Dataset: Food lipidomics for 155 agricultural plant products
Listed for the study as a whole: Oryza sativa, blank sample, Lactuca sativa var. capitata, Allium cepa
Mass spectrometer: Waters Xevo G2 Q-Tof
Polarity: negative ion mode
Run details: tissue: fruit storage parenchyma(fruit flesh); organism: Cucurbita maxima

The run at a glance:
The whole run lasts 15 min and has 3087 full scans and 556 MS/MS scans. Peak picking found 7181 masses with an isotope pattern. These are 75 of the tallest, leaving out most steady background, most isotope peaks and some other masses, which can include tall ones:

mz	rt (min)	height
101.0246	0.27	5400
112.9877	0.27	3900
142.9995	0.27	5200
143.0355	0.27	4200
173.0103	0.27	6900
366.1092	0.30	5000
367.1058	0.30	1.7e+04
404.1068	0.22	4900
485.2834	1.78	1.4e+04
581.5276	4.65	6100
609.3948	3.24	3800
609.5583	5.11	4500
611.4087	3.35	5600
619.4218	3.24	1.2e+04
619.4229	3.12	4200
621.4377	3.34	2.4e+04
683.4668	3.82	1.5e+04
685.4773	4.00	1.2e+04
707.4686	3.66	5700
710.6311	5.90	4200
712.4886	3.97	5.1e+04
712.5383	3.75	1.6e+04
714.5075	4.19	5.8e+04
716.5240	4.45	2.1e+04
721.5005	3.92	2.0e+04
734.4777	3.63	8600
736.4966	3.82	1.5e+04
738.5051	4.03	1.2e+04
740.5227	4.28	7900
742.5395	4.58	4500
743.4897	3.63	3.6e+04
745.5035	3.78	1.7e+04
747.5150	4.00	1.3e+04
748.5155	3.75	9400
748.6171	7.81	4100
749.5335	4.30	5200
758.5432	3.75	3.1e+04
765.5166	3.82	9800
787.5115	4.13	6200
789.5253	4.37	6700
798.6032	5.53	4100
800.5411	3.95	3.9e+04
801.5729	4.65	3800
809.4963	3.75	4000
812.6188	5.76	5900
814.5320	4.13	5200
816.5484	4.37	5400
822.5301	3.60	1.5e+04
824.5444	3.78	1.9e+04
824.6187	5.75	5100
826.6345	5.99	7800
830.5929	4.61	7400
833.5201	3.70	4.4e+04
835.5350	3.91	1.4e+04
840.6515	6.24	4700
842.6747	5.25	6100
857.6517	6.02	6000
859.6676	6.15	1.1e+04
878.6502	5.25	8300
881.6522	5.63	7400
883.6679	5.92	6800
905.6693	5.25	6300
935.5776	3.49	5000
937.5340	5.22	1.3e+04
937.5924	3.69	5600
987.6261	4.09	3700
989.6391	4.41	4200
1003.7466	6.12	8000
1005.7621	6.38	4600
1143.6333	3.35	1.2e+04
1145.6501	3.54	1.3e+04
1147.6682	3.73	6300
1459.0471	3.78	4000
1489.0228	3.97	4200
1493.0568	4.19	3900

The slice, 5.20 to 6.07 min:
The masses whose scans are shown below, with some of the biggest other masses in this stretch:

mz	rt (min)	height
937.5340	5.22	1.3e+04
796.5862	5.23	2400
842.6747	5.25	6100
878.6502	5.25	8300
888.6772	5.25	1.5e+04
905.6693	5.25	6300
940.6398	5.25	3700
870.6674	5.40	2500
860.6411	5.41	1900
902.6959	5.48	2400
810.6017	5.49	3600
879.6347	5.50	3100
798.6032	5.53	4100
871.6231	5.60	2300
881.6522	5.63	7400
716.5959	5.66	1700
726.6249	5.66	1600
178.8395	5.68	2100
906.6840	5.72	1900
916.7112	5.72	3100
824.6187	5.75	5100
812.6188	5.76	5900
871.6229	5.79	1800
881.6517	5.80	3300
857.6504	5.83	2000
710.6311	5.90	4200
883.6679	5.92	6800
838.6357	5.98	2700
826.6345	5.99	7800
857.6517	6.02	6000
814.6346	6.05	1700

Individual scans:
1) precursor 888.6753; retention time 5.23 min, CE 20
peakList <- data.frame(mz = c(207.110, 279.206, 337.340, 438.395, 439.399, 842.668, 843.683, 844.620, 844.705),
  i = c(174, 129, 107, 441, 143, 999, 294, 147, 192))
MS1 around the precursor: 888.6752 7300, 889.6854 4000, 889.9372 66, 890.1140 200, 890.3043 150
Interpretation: Assigned ions: 844.620 C46H86NO12-, 842.668 C48H92NO10-, 438.395 C27H52NO3-. Composition C49H94NO12-; not identified further. Confidence 1.00.

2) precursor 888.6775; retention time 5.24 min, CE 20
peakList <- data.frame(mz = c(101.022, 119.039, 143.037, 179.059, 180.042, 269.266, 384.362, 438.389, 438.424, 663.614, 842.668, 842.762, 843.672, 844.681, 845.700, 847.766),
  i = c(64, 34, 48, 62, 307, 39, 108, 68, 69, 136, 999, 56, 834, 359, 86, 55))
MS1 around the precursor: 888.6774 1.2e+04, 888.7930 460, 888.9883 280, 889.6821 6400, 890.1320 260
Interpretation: Ion formula probably C49H94NO12-. Confidence 0.65.

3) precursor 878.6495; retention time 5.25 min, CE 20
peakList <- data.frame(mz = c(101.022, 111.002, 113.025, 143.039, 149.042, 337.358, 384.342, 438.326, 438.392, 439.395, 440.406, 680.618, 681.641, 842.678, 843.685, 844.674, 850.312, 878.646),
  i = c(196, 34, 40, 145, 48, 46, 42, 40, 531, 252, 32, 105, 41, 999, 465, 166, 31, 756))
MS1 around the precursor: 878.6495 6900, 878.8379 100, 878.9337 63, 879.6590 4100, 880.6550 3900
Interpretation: Appears at about the same time as scan 1, and the two masses fit one molecule, C48H93NO10, as [M+HCOO]- there and [M+Cl]- here. Tentatively the lipid HexCer 42:1;O4 (C48H93NO10, [M+Cl]-). Confidence 0.60.

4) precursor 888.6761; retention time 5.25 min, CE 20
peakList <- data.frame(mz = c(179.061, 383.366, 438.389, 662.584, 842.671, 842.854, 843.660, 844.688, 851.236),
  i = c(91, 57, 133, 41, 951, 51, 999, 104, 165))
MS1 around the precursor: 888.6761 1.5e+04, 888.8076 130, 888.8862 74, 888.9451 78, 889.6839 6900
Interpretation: Comes out with scan 3, and the two masses fit one molecule, C48H93NO10, as [M+Cl]- there and [M+HCOO]- here. So this ion is probably C49H94NO12-.

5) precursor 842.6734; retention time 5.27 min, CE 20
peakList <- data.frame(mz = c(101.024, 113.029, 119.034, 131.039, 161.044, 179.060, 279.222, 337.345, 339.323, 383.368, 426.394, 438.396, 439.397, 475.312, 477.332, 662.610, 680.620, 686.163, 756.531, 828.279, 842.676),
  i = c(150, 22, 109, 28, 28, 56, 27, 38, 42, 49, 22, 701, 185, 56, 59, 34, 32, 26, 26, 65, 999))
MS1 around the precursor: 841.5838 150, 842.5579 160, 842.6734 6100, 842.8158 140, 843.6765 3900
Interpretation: Appears at about the same time as scan 3, and together they fit one molecule, C48H93NO10, as [M+Cl]- there and [M-H]- here. [M-H]- of HexCer 42:1;O4, C48H93NO10. Confidence 0.92.

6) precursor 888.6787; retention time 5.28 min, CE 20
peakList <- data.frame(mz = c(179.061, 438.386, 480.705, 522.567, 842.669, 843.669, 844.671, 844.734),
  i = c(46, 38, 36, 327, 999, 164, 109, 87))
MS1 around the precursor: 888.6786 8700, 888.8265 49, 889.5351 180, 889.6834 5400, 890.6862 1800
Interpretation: Comes out with scan 5, and the two masses fit one molecule, C48H93NO10, as [M-H]- there and [M+HCOO]- here. So this ion is probably C49H94NO12-.

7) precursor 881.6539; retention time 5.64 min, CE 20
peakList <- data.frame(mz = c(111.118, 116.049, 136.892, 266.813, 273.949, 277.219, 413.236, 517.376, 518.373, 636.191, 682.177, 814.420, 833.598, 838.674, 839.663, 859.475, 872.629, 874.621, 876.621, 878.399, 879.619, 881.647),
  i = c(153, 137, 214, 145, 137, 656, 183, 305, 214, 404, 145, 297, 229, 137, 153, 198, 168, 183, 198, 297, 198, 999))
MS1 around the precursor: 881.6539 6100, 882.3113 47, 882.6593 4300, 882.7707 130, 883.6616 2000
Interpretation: Ion formula probably C54H89O9-. This scan alone may not settle the call.

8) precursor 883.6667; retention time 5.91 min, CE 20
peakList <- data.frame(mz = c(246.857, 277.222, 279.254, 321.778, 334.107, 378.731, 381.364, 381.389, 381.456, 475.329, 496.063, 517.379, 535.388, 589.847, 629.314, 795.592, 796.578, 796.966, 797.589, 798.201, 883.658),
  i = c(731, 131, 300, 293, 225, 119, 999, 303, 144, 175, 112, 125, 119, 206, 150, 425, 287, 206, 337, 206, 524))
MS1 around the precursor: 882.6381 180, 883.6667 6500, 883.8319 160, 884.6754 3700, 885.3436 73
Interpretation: Ion formula probably C54H91O9-. This scan alone may not settle the call. Much of the strong signal is not assigned to this ion.

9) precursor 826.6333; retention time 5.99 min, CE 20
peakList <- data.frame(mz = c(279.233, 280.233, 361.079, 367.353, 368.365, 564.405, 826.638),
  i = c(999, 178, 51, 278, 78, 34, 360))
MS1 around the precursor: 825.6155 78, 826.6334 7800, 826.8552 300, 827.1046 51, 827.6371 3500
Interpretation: Ion C47H89NO8P-, likely [M-H]- of C47H90NO8P; structure open. Confidence 1.00. Class: Glycerophospholipids.

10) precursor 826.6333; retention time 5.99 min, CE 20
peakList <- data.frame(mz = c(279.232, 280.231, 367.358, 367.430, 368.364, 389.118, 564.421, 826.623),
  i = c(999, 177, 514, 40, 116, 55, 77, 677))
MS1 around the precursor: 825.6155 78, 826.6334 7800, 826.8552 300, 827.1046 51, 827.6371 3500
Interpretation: Ion C47H89NO8P-, likely [M-H]- of C47H90NO8P; structure open. Confidence 0.99.

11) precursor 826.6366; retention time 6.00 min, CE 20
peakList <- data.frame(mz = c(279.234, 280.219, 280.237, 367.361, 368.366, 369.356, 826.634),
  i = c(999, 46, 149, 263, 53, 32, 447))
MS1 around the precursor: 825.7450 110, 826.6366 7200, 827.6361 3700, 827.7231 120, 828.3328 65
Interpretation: Peaks explained: 367.361 C24H47O2-, 279.234 C18H31O2-. Ion C47H89NO8P-, likely [M-H]- of C47H90NO8P; structure open. Confidence 0.99. Class: Glycerophospholipids.

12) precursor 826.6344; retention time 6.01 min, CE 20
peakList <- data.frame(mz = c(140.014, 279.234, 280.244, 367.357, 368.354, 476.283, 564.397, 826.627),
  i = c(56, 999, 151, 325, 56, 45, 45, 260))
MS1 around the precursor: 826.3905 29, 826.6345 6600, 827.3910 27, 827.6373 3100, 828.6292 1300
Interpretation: Ion C47H89NO8P-, likely [M-H]- of C47H90NO8P; structure open. Confidence 0.97. Class: Glycerophospholipids.

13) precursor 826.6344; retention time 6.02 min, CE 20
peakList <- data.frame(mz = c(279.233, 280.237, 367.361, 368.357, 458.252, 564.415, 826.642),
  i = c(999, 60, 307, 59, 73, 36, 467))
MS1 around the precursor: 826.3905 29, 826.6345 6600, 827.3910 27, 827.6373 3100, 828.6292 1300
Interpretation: Ion C47H89NO8P-, likely [M-H]- of C47H90NO8P; structure open. Confidence 0.98. Class: Glycerophospholipids.

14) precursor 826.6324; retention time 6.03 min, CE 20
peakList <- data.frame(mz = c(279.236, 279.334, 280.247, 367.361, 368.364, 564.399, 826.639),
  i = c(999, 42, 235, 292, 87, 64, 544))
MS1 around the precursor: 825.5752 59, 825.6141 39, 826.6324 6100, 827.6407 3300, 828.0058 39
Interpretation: Ion C47H89NO8P-, likely [M-H]- of C47H90NO8P; structure open. Confidence 0.96. Class: Glycerophospholipids.

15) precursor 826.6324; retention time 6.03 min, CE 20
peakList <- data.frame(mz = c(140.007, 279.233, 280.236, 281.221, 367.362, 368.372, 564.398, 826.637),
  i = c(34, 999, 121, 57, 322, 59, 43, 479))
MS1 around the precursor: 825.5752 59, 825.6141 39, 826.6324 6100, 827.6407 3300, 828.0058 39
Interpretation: Ion C47H89NO8P-, likely [M-H]- of C47H90NO8P; structure open. Confidence 0.99. Class: Glycerophospholipids.

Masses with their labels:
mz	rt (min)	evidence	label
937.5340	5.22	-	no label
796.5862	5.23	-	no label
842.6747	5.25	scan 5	HexCer 42:1;O4, C48H93NO10 [M-H]-
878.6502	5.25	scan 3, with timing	probably [M+Cl]- of the molecule that gives 842.6747 (HexCer 42:1;O4)
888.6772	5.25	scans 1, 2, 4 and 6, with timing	probably [M+HCOO]- of the molecule that gives 842.6747 (HexCer 42:1;O4)
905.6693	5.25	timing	probably [M+NO3]- of the molecule that gives 842.6747 (HexCer 42:1;O4)
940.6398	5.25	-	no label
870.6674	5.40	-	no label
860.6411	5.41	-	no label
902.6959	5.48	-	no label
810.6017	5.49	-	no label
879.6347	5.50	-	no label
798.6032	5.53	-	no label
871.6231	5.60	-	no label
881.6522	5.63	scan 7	tentatively C54H89O9-
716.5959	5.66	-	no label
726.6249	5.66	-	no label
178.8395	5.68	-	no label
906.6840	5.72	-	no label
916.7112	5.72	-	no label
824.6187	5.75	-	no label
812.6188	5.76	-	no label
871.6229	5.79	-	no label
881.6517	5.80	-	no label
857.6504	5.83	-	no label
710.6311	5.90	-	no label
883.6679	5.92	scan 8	tentatively C54H91O9- (the spectrum may be mixed)
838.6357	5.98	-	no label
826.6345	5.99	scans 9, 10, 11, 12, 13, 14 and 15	probably C47H90NO8P [M-H]-
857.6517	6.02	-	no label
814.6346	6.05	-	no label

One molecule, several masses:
- At 5.25 min, 4 masses probably come from one molecule, HexCer 42:1;O4 (C48H93NO10): 842.6747 [M-H]-, 888.6772 [M+HCOO]-, 878.6502 [M+Cl]- and 905.6693 [M+NO3]-.